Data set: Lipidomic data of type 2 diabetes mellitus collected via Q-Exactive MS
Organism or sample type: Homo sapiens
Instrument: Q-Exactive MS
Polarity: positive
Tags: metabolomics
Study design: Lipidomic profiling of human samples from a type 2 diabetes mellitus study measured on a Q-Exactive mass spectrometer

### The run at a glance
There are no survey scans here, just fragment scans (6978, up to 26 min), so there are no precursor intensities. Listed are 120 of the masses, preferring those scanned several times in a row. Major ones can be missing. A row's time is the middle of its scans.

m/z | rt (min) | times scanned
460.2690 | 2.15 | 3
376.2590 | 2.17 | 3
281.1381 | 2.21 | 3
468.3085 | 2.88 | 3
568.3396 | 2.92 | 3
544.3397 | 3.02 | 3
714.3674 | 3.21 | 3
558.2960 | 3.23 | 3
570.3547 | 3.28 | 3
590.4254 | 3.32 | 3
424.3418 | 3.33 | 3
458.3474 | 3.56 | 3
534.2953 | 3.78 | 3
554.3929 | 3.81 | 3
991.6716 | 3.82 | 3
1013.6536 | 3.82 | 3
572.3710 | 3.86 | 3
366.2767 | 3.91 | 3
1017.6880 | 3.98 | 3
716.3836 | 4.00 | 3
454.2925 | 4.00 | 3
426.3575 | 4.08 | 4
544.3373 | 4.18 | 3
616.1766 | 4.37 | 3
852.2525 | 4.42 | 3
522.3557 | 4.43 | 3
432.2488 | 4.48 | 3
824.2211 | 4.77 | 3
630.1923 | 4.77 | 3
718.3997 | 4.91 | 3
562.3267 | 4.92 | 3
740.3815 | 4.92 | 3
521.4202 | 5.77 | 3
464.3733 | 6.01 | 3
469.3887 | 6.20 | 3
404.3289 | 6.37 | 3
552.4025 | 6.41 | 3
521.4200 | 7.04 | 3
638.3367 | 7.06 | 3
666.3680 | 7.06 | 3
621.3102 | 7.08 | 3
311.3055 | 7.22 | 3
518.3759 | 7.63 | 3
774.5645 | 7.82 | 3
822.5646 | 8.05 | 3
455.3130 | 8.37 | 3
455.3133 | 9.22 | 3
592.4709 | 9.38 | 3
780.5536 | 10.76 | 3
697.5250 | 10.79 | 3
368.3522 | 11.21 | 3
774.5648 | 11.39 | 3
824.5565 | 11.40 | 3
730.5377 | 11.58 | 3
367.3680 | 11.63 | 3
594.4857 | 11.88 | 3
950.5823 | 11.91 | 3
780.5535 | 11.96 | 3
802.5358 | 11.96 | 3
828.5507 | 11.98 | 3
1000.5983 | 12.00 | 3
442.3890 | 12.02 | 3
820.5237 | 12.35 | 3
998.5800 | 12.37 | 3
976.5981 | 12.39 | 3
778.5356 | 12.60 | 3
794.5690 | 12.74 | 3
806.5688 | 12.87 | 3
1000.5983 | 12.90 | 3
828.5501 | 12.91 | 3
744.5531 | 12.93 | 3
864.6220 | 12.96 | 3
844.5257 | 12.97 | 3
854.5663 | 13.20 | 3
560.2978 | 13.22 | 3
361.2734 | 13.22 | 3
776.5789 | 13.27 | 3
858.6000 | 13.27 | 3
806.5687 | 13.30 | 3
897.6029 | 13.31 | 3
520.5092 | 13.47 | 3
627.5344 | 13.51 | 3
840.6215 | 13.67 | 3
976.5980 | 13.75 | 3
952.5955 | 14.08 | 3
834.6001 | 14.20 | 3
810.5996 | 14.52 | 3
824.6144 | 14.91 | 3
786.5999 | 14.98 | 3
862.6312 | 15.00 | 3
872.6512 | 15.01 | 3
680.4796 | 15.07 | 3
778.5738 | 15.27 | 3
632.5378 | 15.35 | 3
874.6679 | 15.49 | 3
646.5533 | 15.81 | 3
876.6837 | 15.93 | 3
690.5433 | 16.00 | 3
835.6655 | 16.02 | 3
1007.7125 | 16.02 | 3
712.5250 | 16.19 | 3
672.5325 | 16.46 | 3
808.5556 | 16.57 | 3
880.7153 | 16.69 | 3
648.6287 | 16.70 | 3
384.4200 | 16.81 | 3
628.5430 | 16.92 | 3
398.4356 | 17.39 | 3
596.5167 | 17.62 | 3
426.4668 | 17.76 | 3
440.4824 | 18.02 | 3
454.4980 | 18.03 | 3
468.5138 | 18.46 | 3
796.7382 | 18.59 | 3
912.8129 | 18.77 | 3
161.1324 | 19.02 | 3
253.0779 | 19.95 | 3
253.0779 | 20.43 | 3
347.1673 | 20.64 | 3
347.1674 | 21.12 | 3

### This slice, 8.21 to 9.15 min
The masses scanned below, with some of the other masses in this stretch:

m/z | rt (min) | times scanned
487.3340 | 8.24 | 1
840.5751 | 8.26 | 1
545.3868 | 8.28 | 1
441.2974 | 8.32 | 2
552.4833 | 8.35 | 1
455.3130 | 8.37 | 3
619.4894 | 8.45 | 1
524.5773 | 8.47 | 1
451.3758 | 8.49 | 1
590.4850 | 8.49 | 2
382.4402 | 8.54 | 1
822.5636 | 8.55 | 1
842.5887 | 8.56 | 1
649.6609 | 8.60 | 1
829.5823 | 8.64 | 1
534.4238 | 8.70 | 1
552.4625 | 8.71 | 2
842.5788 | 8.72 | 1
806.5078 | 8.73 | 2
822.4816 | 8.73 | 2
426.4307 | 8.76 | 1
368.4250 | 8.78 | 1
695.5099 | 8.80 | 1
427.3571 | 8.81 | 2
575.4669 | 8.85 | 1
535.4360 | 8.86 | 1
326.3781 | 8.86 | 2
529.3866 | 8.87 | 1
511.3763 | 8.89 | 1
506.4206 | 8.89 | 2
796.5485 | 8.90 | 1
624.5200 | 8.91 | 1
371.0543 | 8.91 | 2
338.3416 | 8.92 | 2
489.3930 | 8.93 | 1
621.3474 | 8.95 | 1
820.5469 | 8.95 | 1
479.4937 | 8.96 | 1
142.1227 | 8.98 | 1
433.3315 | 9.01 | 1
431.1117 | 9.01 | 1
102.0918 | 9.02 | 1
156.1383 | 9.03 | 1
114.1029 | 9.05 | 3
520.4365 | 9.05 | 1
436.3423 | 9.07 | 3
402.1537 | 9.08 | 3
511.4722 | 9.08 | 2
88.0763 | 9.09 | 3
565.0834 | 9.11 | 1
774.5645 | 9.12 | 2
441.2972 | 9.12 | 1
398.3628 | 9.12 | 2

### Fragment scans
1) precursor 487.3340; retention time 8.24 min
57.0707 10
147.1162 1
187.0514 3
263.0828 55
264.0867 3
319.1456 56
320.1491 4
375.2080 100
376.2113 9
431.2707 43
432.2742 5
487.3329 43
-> Ion C30H48O3P+, likely [M+H]+ of C30H47O3P; structure open.

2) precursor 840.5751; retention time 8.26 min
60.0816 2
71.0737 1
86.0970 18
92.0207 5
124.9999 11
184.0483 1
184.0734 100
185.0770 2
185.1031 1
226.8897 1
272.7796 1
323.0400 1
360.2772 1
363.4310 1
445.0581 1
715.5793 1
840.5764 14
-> Ion formula probably C46H83NO10P+. This ion alone may not settle the call. Confidence 0.72.
Peaks:
  86.0970: C5H12N+
  124.9999: C2H6O4P+
  184.0734: C5H15NO4P+
  840.5764: precursor

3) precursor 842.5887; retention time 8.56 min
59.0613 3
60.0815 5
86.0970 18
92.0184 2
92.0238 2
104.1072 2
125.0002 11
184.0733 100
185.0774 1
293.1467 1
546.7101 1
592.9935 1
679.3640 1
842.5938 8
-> Tentatively the lipid PC 38:4;O2 (C46H84NO10P, [M+H]+). Confidence 0.68.
Peaks:
  60.0815: C3H10N+
  86.0970: C5H12N+
  125.0002: C2H6O4P+
  184.0733: C5H15NO4P+
  842.5938: precursor

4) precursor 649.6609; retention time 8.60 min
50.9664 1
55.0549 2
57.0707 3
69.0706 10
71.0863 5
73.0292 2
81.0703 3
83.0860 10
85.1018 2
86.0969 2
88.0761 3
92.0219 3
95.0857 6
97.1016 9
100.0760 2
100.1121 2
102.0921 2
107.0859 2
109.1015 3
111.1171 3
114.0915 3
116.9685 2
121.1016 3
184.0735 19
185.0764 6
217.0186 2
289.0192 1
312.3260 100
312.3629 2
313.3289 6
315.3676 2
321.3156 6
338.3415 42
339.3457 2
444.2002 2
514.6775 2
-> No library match. No confident formula. Fragments with one fitting formula: 97.1016 C7H13+, 95.0857 C7H11+, 83.0860 C6H11+, 71.0863 C5H11+.

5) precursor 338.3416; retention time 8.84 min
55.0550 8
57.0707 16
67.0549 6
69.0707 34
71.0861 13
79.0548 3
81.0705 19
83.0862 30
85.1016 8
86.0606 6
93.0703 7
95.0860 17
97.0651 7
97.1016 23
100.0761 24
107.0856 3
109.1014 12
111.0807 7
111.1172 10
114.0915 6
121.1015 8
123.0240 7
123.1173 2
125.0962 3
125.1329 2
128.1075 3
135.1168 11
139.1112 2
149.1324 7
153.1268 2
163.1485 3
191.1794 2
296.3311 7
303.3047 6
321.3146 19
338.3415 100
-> Likely the lipid FA 22:1 amide (C22H43NO, [M+H]+). Confidence 0.86.
Peaks:
  55.0550: C4H7+
  57.0707: C4H9+
  67.0549: C5H7+
  69.0707: C5H9+
  71.0861: C5H11+
  79.0548: C6H7+
  81.0705: C6H9+
  83.0862: C6H11+
  85.1016: C6H13+
  86.0606: C4H8NO+
  93.0703: C7H9+
  95.0860: C7H11+
  97.0651: C6H9O+
  97.1016: C7H13+
  100.0761: C5H10NO+
  107.0856: C8H11+
  109.1014: C8H13+
  111.0807: C7H11O+
  111.1172: C8H15+
  114.0915: C6H12NO+
  121.1015: C9H13+
  123.1173: C9H15+
  125.0962: C8H13O+
  125.1329: C9H17+
  128.1075: C7H14NO+
  135.1168: C10H15+
  139.1112: C9H15O+
  149.1324: C11H17+
  163.1485: C12H19+
  296.3311: C20H42N+
  303.3047: C22H39+
  338.3415: precursor

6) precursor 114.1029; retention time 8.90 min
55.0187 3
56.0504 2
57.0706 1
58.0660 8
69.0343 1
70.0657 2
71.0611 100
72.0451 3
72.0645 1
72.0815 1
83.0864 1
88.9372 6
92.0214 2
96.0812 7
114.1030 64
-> Ion C5H12N3+, likely [M+H]+ of C5H11N3; structure open. Confidence 0.73.
Peaks:
  58.0660: C3H8N+
  71.0611: C3H7N2+
  114.1030: precursor

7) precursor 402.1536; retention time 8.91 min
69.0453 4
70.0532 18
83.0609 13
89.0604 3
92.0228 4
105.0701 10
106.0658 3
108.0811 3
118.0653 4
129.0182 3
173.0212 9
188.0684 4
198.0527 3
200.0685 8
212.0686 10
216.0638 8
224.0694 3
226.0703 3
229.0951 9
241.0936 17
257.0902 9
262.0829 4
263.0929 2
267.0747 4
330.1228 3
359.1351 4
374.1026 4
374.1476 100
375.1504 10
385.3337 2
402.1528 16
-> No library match. Ranked ion formulas (unconfirmed): C15H25N5O6P+, score 0.14. Fragments with one fitting formula: 105.0701 C8H9+, 83.0609 C4H7N2+.

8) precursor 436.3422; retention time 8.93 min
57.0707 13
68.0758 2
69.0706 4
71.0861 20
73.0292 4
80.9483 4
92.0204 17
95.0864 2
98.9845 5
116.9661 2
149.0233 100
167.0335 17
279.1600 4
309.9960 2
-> Ion C26H46NO4+, likely [M+NH4]+ of C26H42O4; structure open. Confidence 0.90. Class: Benzene and substituted derivatives.
Peaks:
  57.0707: C4H9+
  69.0706: C5H9+
  71.0861: C5H11+
  149.0233: C8H5O3+
  167.0335: C8H7O4+
  279.1600: C16H23O4+
Structure candidates for C26H42O4 [M+NH4]+, most likely first:
  Dinonyl phthalate, CCCCCCCCCOC(=O)c1ccccc1C(=O)OCCCCCCCCC 11%
  Octyl decyl phthalate, CCCCCCCCCCOC(=O)c1ccccc1C(=O)OCCCCCCCC 5%
  1-O-heptyl 2-O-undecyl benzene-1,2-dicarboxylate, CCCCCCCCCCCOC(=O)c1ccccc1C(=O)OCCCCCCC 4%
  bis(2-ethylheptyl) benzene-1,2-dicarboxylate, CCCCCC(CC)COC(=O)c1ccccc1C(=O)OCC(CC)CCCCC 3%
  something else 77%

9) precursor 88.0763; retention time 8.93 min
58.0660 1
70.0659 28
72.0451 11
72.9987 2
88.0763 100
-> Ion C4H10NO+, likely [M+H]+ of C4H9NO; structure open. Confidence 0.83.
Peaks:
  70.0659: C4H8N+
  72.0451: C3H6NO+
  88.0763: precursor

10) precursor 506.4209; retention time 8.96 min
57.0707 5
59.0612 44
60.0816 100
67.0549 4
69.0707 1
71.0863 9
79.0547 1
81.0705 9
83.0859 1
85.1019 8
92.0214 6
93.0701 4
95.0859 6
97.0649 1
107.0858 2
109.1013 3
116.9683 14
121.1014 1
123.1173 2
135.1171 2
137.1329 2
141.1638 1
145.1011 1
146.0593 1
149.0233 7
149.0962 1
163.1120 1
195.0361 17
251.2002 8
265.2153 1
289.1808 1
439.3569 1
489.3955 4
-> Ion formula probably C31H56NO4+. This spectrum alone may not be enough to confirm it. Confidence 0.56.
Peaks:
  57.0707: C4H9+
  67.0549: C5H7+
  71.0863: C5H11+
  81.0705: C6H9+
  85.1019: C6H13+
  93.0701: C7H9+
  95.0859: C7H11+
  149.0233: C8H5O3+

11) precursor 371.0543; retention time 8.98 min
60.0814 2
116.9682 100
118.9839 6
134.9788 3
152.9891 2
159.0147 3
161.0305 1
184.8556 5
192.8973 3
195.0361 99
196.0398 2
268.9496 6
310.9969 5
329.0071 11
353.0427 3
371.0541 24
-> Likely metal adduct ion. Confidence 0.78.

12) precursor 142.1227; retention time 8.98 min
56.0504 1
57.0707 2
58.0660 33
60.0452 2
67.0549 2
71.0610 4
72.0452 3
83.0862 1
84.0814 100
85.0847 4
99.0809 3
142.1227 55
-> Ion C8H16NO+, likely [M+H]+ of C8H15NO; structure open. Confidence 0.72.
Peaks:
  58.0660: C3H8N+
  84.0814: C5H10N+
  142.1227: precursor

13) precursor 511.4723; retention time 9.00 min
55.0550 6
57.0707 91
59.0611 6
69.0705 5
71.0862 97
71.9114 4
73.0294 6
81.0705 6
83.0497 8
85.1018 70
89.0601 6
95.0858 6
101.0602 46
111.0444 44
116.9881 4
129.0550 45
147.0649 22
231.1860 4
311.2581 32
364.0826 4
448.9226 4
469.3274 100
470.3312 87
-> Composition C32H63O4+; not identified further. Confidence 0.99. Class: Fatty Acyls.
Peaks:
  55.0550: C4H7+
  57.0707: C4H9+
  69.0705: C5H9+
  71.0862: C5H11+
  73.0294: C3H5O2+
  81.0705: C6H9+
  83.0497: C5H7O+
  85.1018: C6H13+
  95.0858: C7H11+
  101.0602: C5H9O2+
  111.0444: C6H7O2+
  129.0550: C6H9O3+
  147.0649: C6H11O4+
  311.2581: C19H35O3+

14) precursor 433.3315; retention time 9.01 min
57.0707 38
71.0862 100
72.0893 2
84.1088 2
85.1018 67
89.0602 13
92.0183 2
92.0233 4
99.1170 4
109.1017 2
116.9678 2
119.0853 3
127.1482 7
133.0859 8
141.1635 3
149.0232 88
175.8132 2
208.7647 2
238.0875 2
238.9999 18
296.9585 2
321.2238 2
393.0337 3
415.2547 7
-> Ion C27H45O4+, likely [M+H]+ of C27H44O4; structure open. Confidence 0.90. Class: Benzene and substituted derivatives.
Peaks:
  57.0707: C4H9+
  71.0862: C5H11+
  85.1018: C6H13+
  127.1482: C9H19+
  149.0232: C8H5O3+
Structure candidates for C27H44O4 [M+H]+, most likely first:
  CC(C)CCCCCCCOC(=O)c1ccccc1C(=O)OCCCCCCC(C)C 14%
  2-O-decyl 1-O-nonyl benzene-1,2-dicarboxylate, CCCCCCCCCCOC(=O)c1ccccc1C(=O)OCCCCCCCCC 9%
  something else 77%

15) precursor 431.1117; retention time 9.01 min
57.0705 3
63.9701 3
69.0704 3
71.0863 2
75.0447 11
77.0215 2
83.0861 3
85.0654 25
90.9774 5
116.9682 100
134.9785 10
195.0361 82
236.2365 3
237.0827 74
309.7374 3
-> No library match. No confident formula. Fragments with one fitting formula: 85.0654 C5H9O+, 75.0447 C3H7O2+.

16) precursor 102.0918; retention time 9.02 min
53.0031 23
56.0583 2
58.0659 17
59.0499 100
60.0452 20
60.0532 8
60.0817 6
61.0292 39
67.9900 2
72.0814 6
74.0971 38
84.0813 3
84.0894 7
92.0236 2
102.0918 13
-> Ion formula probably C5H12NO+. Confidence 0.90.
Peaks:
  58.0659: C3H8N+
  59.0499: C3H7O+
  60.0452: C2H6NO+
  60.0817: C3H10N+
  72.0814: C4H10N+
  74.0971: C4H12N+
  102.0918: precursor

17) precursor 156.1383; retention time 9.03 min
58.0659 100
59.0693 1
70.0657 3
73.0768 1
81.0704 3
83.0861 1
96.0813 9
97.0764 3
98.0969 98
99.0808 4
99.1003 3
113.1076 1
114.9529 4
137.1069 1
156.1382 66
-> Tentatively Triacetonamine, CC1(C)CC(=O)CC(C)(C)N1 (C9H17NO, [M+H]+). Confidence 0.66.
Peaks:
  58.0659: C3H8N+
  96.0813: C6H10N+
  98.0969: C6H12N+
  156.1382: precursor
Structure candidates for C9H17NO [M+H]+, most likely first:
  Triacetonamine, CC1(C)CC(=O)CC(C)(C)N1 66%
  something else 34%

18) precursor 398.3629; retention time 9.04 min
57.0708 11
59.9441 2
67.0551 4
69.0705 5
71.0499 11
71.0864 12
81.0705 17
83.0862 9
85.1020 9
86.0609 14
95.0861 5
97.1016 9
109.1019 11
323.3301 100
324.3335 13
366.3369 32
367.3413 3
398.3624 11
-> Ion C24H48NO3+, likely [M+H]+ of C24H47NO3; structure open.

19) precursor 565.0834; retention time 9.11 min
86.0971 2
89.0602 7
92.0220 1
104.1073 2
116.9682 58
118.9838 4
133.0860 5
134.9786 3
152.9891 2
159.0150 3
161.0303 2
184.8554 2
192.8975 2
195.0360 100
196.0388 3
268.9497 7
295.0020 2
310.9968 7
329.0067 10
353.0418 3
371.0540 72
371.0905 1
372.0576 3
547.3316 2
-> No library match. No confident formula. Fragments with one fitting formula: 133.0860 C6H13O3+, 89.0602 C4H9O2+.

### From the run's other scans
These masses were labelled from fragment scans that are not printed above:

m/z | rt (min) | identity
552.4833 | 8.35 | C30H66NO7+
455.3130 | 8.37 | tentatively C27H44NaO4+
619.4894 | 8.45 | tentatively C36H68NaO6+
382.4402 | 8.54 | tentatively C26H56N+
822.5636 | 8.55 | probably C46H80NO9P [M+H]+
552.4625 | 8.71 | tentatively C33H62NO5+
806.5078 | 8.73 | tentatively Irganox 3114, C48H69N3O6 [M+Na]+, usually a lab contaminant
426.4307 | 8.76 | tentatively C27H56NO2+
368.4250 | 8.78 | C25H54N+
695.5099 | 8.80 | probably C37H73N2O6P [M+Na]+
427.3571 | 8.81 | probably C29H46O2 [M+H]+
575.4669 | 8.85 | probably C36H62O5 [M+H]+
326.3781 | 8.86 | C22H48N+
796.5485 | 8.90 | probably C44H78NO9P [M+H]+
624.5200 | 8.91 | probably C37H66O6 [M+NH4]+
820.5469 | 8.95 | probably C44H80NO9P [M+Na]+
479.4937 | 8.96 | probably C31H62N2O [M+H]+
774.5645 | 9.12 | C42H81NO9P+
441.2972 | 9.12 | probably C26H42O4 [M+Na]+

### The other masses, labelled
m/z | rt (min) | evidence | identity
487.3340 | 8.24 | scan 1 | probably C30H47O3P [M+H]+
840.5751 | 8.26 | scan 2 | tentatively C46H83NO10P+
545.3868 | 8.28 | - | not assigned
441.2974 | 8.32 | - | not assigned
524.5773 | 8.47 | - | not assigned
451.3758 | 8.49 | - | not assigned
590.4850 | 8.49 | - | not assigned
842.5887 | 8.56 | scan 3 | tentatively PC 38:4;O2, C46H84NO10P [M+H]+
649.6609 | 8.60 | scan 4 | not assigned
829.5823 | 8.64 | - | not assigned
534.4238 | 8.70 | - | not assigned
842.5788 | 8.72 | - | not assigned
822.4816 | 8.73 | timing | probably [M+K]+ of the molecule that gives 806.5078 (tentatively Irganox 3114), usually a lab contaminant
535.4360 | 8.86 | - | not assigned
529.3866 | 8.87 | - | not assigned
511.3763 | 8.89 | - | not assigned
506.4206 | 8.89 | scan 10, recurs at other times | tentatively C31H56NO4+ (perhaps background, or a peak's tail)
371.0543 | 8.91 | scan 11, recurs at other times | probably a metal adduct ion (perhaps background, or a peak's tail)
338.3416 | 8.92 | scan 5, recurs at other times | likely FA 22:1 amide, C22H43NO [M+H]+, usually a lab contaminant (perhaps background, or a peak's tail)
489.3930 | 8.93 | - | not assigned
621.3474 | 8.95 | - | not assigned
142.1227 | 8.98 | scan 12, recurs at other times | probably C8H15NO [M+H]+ (perhaps background, or a peak's tail)
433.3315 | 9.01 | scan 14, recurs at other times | probably C27H44O4 [M+H]+ (perhaps background, or a peak's tail)
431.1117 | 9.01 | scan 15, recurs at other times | not assigned (perhaps background, or a peak's tail)
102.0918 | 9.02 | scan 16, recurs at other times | tentatively C5H12NO+ (perhaps background, or a peak's tail)
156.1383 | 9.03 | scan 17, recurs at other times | tentatively Triacetonamine, C9H17NO [M+H]+, usually a lab contaminant (perhaps background, or a peak's tail)
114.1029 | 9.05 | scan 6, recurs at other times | probably C5H11N3 [M+H]+ (perhaps background, or a peak's tail)
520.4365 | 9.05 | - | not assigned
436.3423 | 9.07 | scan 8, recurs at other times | probably C26H42O4 [M+NH4]+ (perhaps background, or a peak's tail)
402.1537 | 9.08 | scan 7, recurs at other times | not assigned (perhaps background, or a peak's tail)
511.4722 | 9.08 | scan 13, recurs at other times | C32H63O4+ (perhaps background, or a peak's tail)
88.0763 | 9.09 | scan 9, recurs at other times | probably C4H9NO [M+H]+ (perhaps background, or a peak's tail)
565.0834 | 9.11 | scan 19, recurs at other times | not assigned (perhaps background, or a peak's tail)
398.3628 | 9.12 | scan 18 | probably C24H47NO3 [M+H]+

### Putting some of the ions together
- At 8.73 min, 2 masses probably come from one molecule, tentatively Irganox 3114 (C48H69N3O6), usually a lab contaminant: 806.5078 [M+Na]+ and 822.4816 [M+K]+.